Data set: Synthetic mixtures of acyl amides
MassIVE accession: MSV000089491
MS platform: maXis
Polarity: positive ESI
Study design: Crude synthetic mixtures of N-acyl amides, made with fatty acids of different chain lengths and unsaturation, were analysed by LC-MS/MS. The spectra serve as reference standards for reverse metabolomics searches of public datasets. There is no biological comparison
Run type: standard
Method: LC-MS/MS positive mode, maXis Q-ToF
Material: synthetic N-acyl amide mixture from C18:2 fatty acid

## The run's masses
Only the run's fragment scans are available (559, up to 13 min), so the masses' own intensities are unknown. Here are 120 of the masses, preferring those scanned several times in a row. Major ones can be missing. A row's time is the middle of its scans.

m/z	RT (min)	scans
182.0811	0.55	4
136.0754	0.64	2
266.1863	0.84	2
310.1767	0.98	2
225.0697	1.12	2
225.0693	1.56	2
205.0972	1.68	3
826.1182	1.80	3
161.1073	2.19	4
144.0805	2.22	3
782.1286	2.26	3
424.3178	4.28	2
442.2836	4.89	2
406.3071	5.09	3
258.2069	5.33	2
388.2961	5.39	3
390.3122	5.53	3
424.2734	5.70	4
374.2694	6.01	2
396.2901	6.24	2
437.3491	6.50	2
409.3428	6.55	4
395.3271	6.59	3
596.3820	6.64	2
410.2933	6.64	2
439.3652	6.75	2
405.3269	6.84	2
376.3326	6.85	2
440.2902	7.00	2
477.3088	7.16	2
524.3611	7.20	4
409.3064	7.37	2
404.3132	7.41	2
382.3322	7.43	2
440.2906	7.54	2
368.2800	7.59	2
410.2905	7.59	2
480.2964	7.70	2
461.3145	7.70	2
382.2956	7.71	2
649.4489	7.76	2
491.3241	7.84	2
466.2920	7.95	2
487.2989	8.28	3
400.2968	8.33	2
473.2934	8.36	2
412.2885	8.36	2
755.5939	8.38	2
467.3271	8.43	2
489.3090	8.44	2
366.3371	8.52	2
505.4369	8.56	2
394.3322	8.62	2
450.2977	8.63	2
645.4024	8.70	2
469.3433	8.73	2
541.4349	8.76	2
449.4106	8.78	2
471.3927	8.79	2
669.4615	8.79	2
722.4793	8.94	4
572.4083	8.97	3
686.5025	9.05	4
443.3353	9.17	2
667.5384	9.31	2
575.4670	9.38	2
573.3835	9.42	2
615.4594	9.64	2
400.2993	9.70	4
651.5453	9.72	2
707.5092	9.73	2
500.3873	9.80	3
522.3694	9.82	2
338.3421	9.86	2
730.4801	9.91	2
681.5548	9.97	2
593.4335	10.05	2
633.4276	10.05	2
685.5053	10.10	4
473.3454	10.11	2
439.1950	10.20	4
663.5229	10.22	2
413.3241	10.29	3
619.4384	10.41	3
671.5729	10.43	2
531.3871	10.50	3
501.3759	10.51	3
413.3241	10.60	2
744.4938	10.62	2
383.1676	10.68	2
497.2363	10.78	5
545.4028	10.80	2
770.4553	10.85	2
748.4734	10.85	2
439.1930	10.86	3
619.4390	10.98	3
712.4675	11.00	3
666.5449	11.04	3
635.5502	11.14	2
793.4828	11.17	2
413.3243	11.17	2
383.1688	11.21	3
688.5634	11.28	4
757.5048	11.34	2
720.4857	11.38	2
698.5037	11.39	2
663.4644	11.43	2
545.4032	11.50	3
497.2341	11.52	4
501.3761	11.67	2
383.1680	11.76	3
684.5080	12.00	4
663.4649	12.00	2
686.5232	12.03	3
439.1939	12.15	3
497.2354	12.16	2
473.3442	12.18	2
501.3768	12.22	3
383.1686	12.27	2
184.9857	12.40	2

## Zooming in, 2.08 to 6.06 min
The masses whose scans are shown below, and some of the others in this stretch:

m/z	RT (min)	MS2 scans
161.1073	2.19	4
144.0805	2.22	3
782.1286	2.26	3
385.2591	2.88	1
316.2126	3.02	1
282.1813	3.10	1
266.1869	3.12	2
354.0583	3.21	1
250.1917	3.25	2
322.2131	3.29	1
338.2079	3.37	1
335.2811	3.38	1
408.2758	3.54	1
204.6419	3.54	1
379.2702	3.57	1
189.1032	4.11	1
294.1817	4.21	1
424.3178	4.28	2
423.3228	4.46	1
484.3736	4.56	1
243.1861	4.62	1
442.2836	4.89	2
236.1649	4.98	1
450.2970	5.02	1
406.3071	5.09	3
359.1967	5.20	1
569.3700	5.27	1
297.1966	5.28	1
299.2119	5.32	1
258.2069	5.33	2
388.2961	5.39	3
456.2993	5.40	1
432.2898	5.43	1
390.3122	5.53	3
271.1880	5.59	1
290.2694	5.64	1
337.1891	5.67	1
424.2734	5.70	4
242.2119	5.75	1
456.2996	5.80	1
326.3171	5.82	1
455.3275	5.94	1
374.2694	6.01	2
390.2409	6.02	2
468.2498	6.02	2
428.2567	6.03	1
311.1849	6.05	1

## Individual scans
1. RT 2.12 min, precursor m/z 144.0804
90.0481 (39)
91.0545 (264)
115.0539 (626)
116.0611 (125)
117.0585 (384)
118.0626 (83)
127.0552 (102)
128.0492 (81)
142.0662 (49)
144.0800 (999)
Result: The ion is C10H10N+. Class: Indoles and derivatives.
Annotated peaks: 91.0545 C7H7+ (loss of C3H3N) | 115.0539 C9H7+ (loss of CH3N) | 116.0611 C9H8+• | 128.0492 C9H6N+ (loss of CH4) | 144.0800 precursor

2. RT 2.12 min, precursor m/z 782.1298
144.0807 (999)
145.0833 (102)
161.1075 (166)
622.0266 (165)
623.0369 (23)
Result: Low-mass fragments fit 161.1075 C10H13N2+, 144.0807 C10H10N+. No confident formula. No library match.

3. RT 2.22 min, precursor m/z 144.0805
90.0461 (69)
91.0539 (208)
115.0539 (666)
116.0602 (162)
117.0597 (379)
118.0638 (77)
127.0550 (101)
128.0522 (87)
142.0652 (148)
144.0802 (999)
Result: The ion is C10H10N+. Class: Indoles and derivatives.
Annotated peaks: 90.0461 C7H6+• | 91.0539 C7H7+ (loss of C3H3N) | 115.0539 C9H7+ (loss of CH3N) | 127.0550 C10H7+ (loss of NH3) | 144.0802 precursor

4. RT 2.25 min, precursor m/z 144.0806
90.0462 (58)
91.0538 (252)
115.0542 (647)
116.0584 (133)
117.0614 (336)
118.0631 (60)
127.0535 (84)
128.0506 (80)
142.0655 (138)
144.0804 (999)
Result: The ion is C10H10N+. Class: Indoles and derivatives.
Annotated peaks: 91.0538 C7H7+ (loss of C3H3N) | 115.0542 C9H7+ (loss of CH3N) | 127.0535 C10H7+ (loss of NH3) | 144.0804 precursor

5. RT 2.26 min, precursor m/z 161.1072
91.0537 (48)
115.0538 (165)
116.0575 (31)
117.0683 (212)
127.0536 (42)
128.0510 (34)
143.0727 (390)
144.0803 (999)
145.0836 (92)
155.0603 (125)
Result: Likely Tryptamine, NCCc1c[nH]c2ccccc12 (C10H12N2, [M+H]+). Class: Indoles and derivatives.
Annotated peaks: 91.0537 C7H7+ (loss of C3H6N2) | 115.0538 C9H7+ (loss of CH6N2) | 143.0727 C10H9N+• | 144.0803 C10H10N+ (loss of NH3)
Chance of each structure for C10H12N2 [M+H]+: Tryptamine, NCCc1c[nH]c2ccccc12, p=0.83 | not listed, p=0.17

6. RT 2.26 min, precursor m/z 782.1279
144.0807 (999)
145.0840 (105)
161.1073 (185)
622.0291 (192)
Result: Low-mass fragments fit 161.1073 C10H13N2+, 144.0807 C10H10N+. No confident formula. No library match.

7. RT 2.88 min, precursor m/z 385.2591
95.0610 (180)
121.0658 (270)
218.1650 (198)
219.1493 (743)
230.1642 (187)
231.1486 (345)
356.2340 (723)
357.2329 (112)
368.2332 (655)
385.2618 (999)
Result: Candidate ion formulas, none certain: C22H33N4O2+ 0.69. The first would be C22H32N4O2 as [M+H]+. Assuming C22H33N4O2+: fragment formulas: 368.2332 C22H30N3O2+, 356.2340 C21H30N3O2+, 231.1486 C14H19N2O+, 230.1642 C14H20N3+, 219.1493 C13H19N2O+, 218.1650 C13H20N3+, 95.0610 C5H7N2+. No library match.

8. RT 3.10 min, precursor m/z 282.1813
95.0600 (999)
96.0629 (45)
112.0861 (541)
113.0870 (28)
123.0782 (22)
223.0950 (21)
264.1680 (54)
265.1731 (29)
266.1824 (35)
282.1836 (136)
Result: Best ion formula, uncertain: C14H24N3O3+.
Annotated peaks: 95.0600 C5H7N2+ | 112.0861 C5H10N3+ | 282.1836 precursor

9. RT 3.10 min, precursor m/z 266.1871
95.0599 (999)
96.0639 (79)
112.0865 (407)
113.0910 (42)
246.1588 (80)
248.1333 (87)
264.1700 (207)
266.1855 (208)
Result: Ion C14H24N3O2+, likely [M+H]+ of C14H23N3O2; structure open. Class: Fatty Acyls.
Annotated peaks: 95.0599 C5H7N2+ | 112.0865 C5H10N3+ | 266.1855 precursor

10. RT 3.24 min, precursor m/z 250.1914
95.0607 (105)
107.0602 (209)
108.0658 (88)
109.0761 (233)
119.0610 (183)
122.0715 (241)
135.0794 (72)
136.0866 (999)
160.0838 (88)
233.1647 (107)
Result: Ion C14H24N3O+, likely [M+H]+ of C14H23N3O; structure open.
Annotated peaks: 95.0607 C5H7N2+ | 107.0602 C6H7N2+ | 109.0761 C6H9N2+ | 119.0610 C7H7N2+ | 122.0715 C6H8N3+ | 135.0794 C9H11O+ | 136.0866 C7H10N3+ | 233.1647 C14H21N2O+ (loss of NH3)

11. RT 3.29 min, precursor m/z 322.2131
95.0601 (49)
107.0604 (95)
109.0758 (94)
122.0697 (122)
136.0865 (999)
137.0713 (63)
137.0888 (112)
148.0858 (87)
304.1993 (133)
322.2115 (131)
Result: Ion C17H28N3O3+, likely [M+H]+ of C17H27N3O3; structure open.
Annotated peaks: 95.0601 C5H7N2+ | 107.0604 C6H7N2+ | 109.0758 C6H9N2+ | 136.0865 C7H10N3+ | 137.0713 C7H9N2O+ | 148.0858 C8H10N3+ | 322.2115 precursor

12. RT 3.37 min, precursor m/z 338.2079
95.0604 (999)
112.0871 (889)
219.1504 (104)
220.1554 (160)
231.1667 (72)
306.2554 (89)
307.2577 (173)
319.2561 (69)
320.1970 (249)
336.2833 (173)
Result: Ion C17H28N3O4+, likely [M+H]+ of C17H27N3O4; structure open.
Annotated peaks: 95.0604 C5H7N2+ | 112.0871 C5H10N3+ | 320.1970 C17H26N3O3+ (loss of H2O)

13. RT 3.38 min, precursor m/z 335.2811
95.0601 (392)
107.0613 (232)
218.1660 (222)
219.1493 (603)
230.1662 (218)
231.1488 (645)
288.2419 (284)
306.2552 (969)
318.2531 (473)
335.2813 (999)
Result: Best ion formula, uncertain: C19H35N4O+.
Annotated peaks: 95.0601 C5H7N2+ | 218.1660 C15H22O+• | 219.1493 C13H19N2O+ | 230.1662 C16H22O+• | 288.2419 C18H30N3+ (loss of CH5NO) | 318.2531 C19H32N3O+ (loss of NH3) | 335.2813 precursor

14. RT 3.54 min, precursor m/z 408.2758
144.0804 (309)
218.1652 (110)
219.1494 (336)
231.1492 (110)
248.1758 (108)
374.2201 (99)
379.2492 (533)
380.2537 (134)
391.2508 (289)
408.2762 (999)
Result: Low-mass fragments fit 144.0804 C10H10N+. No confident formula. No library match.

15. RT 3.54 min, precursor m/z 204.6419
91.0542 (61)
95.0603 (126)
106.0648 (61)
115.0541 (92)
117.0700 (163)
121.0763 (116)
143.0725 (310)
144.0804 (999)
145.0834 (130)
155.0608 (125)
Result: No confident formula. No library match.

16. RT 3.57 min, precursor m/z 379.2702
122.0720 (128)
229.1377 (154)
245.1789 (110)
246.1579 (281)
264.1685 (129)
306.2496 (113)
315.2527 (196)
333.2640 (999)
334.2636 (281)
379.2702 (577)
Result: Losses from the precursor: CH2O2 to 333.2640, CH2O2 + H2O to 315.2527. Candidate ion formulas, none certain: C19H39O7+ 0.19; C20H35N4O3+ 0.17. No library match.

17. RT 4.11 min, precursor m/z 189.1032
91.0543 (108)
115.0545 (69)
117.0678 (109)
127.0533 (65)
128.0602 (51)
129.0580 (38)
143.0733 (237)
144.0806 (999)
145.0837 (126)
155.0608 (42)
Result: Tentatively N-[2-(1H-indol-3-yl)ethyl]formamide, O=CNCCc1c[nH]c2ccccc12 (C11H12N2O, [M+H]+). Class: Indoles and derivatives.
Annotated peaks: 91.0543 C7H7+ (loss of C4H6N2O) | 115.0545 C9H7+ (loss of C2H6N2O) | 127.0533 C10H7+ (loss of CH6N2O) | 143.0733 C10H9N+• | 144.0806 C10H10N+ (loss of CH3NO) | 155.0608 C10H7N2+
Chance of each structure for C11H12N2O [M+H]+: N-[2-(1H-indol-3-yl)ethyl]formamide, O=CNCCc1c[nH]c2ccccc12, p=0.54 | N-[1-(1H-indol-3-yl)ethyl]formamide, CC(NC=O)c1c[nH]c2ccccc12, p=0.06 | not listed, p=0.40

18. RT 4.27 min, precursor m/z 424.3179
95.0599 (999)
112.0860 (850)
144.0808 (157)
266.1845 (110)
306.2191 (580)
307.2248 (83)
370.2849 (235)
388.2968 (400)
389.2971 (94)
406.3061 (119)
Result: Ion C23H42N3O4+, likely [M+H]+ of C23H41N3O4; structure open.
Annotated peaks: 95.0599 C5H7N2+ | 112.0860 C5H10N3+ | 144.0808 C10H10N+ | 306.2191 C19H30O3+• | 370.2849 C23H36N3O+ (loss of 3 H2O) | 388.2968 C23H38N3O2+ (loss of 2 H2O) | 406.3061 C23H40N3O3+ (loss of H2O)

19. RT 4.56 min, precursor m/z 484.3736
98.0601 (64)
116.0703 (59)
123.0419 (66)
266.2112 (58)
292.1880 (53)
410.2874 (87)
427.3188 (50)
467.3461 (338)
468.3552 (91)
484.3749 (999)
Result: Losses from the precursor: NH3 to 467.3461. Candidate ion formulas, none certain: C26H50N3O5+ 0.63. Assuming C26H50N3O5+: peaks explained: 467.3461 C26H47N2O5+, 266.2112 C16H28NO2+, 116.0703 C5H10NO2+, 98.0601 C5H8NO+. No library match.

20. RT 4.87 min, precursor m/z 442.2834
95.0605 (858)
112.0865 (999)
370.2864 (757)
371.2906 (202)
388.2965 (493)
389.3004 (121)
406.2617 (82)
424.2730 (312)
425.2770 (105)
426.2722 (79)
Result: Losses from the precursor: H2O to 424.2730. Low-mass fragments fit 112.0865 C5H10N3+, 95.0605 C5H7N2+. Candidate ion formulas, none certain: C22H41N3O4P+ 0.13. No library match.

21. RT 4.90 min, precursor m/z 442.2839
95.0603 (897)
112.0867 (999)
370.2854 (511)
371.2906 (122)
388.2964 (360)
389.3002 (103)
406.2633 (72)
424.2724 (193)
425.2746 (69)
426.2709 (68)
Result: Losses from the precursor: H2O to 424.2724. Low-mass fragments fit 112.0867 C5H10N3+, 95.0603 C5H7N2+. No confident formula. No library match.

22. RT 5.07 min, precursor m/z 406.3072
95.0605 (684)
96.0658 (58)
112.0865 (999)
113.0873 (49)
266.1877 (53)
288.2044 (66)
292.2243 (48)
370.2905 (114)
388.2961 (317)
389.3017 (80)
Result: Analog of FA 16:1 amide of histamine; mass difference +58.0055, +C2H2O2. Likely C23H39N3O3, observed as [M+H]+. Treat the relationship as a lead only.
Annotated peaks: 95.0605 C5H7N2+ | 112.0865 C5H10N3+ | 388.2961 C23H38N3O2+ (loss of H2O)

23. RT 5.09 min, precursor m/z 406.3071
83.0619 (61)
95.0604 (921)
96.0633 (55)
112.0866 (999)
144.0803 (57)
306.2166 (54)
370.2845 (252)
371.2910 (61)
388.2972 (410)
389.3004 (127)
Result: Ion C23H40N3O3+, likely [M+H]+ of C23H39N3O3; structure open. Class: Fatty Acyls.
Annotated peaks: 95.0604 C5H7N2+ | 112.0866 C5H10N3+ | 144.0803 C10H10N+ | 306.2166 C17H28N3O2+ | 370.2845 C23H36N3O+ (loss of 2 H2O)

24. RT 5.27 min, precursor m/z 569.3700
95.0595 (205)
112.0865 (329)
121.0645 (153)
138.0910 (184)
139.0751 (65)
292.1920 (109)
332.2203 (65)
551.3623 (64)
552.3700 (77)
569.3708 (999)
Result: Low-mass fragments fit 138.0910 C8H12NO+, 121.0645 C8H9O+, 112.0865 C5H10N3+. No confident formula. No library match.

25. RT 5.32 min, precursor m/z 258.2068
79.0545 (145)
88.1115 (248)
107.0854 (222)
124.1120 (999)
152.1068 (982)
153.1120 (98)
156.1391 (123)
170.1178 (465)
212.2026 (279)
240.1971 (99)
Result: The ion is C14H28NO3+. This scan alone may not settle the call.
Annotated peaks: 79.0545 C6H7+ | 88.1115 C5H14N+ | 107.0854 C8H11+ | 124.1120 C8H14N+ | 170.1178 C9H16NO2+ (loss of C5H12O)

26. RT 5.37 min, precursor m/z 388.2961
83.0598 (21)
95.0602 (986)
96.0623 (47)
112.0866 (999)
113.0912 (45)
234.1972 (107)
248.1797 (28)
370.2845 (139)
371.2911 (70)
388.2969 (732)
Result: The ion is C23H38N3O2+. Class: Fatty Acyls.
Annotated peaks: 95.0602 C5H7N2+ | 112.0866 C5H10N3+ | 370.2845 C23H36N3O+ (loss of H2O) | 388.2969 precursor

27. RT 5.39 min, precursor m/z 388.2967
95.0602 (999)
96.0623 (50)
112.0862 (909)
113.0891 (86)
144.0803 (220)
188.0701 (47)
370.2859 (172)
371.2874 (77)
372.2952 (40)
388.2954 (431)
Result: The ion is C23H38N3O2+. Class: Fatty Acyls.
Annotated peaks: 95.0602 C5H7N2+ | 112.0862 C5H10N3+ | 144.0803 C10H10N+ | 188.0701 C11H10NO2+ | 370.2859 C23H36N3O+ (loss of H2O) | 388.2954 precursor

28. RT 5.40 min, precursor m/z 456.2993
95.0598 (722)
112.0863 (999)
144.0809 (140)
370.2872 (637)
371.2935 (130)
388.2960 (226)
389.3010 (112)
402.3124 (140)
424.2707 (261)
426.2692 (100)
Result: Losses from the precursor: CH4O to 424.2707. Low-mass fragments fit 144.0809 C10H10N+, 112.0863 C5H10N3+, 95.0598 C5H7N2+. No confident formula. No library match.

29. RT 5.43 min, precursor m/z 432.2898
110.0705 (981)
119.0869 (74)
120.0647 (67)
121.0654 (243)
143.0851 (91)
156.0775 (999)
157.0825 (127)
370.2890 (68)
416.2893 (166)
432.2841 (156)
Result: Low-mass fragments fit 143.0851 C11H11+, 120.0647 C4H10NO3+, 110.0705 C5H8N3+. Often a marker: 110.0705 (histidine immonium); isomers are possible. No confident formula. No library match.

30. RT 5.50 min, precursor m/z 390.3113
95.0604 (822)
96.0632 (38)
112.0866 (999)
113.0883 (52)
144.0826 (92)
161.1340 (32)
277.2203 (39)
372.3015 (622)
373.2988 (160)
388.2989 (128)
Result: Ion C23H40N3O2+, likely [M+H]+ of C23H39N3O2; structure open. Class: Fatty Acyls.
Annotated peaks: 95.0604 C5H7N2+ | 112.0866 C5H10N3+ | 372.3015 C23H38N3O+ (loss of H2O)

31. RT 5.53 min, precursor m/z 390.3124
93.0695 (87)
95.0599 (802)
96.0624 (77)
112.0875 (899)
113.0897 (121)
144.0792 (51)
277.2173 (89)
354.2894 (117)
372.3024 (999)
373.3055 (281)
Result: Losses from the precursor: 2 H2O to 354.2894. Low-mass fragments fit 95.0599 C5H7N2+, 93.0695 C7H9+. No confident formula. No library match.

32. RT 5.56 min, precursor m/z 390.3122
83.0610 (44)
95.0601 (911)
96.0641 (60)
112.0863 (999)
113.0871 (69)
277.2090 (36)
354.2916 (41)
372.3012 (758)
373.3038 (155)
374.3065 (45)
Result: Ion C23H40N3O2+, likely [M+H]+ of C23H39N3O2; structure open. Class: Fatty Acyls.
Annotated peaks: 83.0610 C4H7N2+ | 95.0601 C5H7N2+ | 112.0863 C5H10N3+ | 372.3012 C23H38N3O+ (loss of H2O)

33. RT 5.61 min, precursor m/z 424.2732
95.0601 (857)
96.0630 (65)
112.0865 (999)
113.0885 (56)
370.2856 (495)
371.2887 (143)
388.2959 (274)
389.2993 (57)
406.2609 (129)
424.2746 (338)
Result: Losses from the precursor: H2O to 406.2609, HCl to 388.2959. Low-mass fragments fit 112.0865 C5H10N3+, 95.0601 C5H7N2+. Candidate ion formulas, none certain: C23H39ClN3O2+ 0.13. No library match.

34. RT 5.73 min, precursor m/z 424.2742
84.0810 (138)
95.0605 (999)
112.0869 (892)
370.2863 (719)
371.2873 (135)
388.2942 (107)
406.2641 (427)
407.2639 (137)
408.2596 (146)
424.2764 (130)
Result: Low-mass fragments fit 112.0869 C5H10N3+, 95.0605 C5H7N2+, 84.0810 C5H10N+. No confident formula. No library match.

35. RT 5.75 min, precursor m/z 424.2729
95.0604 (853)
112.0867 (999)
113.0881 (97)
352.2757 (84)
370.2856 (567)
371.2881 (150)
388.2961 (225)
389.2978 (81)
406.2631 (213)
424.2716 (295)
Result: Losses from the precursor: HCl to 388.2961. Low-mass fragments fit 112.0867 C5H10N3+, 95.0604 C5H7N2+. Candidate ion formulas, none certain: C23H39ClN3O2+ 0.14. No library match.

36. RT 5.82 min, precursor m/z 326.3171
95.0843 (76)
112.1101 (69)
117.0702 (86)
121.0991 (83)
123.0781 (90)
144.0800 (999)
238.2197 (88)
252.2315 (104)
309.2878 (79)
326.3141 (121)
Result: Best ion formula, uncertain: C19H40N3O+. This ion alone may not settle the call.

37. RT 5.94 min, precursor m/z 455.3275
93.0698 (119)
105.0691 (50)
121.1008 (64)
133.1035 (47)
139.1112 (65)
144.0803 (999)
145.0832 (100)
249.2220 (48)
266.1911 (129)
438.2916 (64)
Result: Ion C28H43N2O3+, likely [M+H]+ of C28H42N2O3; structure open. Class: Indoles and derivatives.
Annotated peaks: 93.0698 C7H9+ | 105.0691 C8H9+ | 121.1008 C9H13+ | 139.1112 C9H15O+ | 144.0803 C10H10N+ | 249.2220 C17H29O+ | 266.1911 C19H24N+

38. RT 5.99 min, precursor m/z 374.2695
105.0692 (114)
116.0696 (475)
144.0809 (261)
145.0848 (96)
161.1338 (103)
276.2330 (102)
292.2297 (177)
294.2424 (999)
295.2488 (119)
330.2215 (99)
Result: Low-mass fragments fit 144.0809 C10H10N+, 105.0692 C8H9+. No confident formula. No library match.

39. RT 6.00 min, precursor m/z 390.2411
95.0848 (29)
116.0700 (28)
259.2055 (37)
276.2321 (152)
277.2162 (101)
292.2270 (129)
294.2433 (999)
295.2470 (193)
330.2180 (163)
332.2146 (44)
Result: Losses from the precursor: C2H4O2 to 330.2180. Candidate ion formulas, none certain: C19H37NO5P+ 0.46. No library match. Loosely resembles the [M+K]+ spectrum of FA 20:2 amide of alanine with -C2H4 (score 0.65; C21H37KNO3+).

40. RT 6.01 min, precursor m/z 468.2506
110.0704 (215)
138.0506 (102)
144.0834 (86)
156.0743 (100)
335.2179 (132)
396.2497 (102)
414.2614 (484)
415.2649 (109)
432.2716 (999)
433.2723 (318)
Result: Losses from the precursor: HCl to 432.2716. Low-mass fragments fit 110.0704 C5H8N3+. Often a marker: 110.0704 (histidine immonium); isomers are possible. No confident formula. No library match.

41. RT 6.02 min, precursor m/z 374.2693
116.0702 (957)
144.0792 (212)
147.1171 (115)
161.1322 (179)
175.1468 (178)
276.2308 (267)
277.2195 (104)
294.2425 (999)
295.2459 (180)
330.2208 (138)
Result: Best ion formula, uncertain: C23H36NO3+.
Annotated peaks: 116.0702 C5H10NO2+ | 147.1171 C11H15+ | 161.1322 C12H17+ | 276.2308 C18H30NO+ (loss of C5H6O2) | 294.2425 C18H32NO2+ (loss of C5H4O)

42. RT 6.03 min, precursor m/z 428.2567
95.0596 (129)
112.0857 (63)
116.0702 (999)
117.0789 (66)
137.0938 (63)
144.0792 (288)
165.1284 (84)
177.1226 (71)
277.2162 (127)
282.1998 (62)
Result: Low-mass fragments fit 116.0702 C5H10NO2+, 95.0596 C5H7N2+. No confident formula. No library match.

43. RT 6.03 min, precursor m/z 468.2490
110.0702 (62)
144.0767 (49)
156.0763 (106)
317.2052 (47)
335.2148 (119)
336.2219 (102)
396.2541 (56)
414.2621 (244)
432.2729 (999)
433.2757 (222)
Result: Best ion formula, uncertain: C26H34N3O5+. The call may need more than this one scan. Some main peaks are unassigned, so the spectrum may be mixed.

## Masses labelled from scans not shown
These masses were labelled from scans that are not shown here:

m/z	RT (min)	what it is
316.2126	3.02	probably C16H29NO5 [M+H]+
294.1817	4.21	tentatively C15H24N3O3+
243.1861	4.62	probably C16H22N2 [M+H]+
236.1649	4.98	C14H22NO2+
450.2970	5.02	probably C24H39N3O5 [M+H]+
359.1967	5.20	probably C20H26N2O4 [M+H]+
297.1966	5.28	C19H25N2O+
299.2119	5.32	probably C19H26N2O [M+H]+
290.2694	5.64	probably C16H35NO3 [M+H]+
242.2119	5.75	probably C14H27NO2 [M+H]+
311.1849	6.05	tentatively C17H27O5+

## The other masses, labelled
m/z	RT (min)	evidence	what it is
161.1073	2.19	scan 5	likely Tryptamine, C10H12N2 [M+H]+
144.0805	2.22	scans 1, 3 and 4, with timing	probably [M+H-NH3]+ of the molecule that gives 161.1073 (likely Tryptamine)
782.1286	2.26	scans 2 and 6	no label
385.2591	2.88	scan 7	no label
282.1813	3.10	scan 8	tentatively C14H24N3O3+
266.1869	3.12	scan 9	probably C14H23N3O2 [M+H]+
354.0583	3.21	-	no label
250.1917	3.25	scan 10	probably C14H23N3O [M+H]+
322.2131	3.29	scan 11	probably C17H27N3O3 [M+H]+
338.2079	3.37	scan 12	probably C17H27N3O4 [M+H]+
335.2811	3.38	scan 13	tentatively C19H35N4O+
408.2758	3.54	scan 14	no label
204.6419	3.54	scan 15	no label
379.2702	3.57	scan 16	no label
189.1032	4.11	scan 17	tentatively N-[2-(1H-indol-3-yl)ethyl]formamide, C11H12N2O [M+H]+
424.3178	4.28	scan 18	probably C23H41N3O4 [M+H]+
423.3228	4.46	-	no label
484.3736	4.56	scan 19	no label
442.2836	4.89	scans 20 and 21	no label
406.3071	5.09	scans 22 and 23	probably C23H39N3O3 [M+H]+
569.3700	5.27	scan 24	no label
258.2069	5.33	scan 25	probably C14H28NO3+
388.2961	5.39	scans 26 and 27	C23H38N3O2+
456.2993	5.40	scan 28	no label
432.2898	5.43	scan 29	no label
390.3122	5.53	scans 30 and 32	probably C23H39N3O2 [M+H]+
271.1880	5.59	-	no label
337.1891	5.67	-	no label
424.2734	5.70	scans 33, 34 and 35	no label
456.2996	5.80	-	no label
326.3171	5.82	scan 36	tentatively C19H40N3O+
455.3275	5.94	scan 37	probably C28H42N2O3 [M+H]+
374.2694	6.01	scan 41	tentatively C23H36NO3+
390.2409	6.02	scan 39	no label
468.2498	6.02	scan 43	tentatively C26H34N3O5+ (the spectrum may be mixed)
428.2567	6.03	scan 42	no label

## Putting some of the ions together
- At 2.19 min, 2 masses probably come from one molecule, likely Tryptamine (C10H12N2): 161.1073 [M+H]+ and 144.0805 [M+H-NH3]+.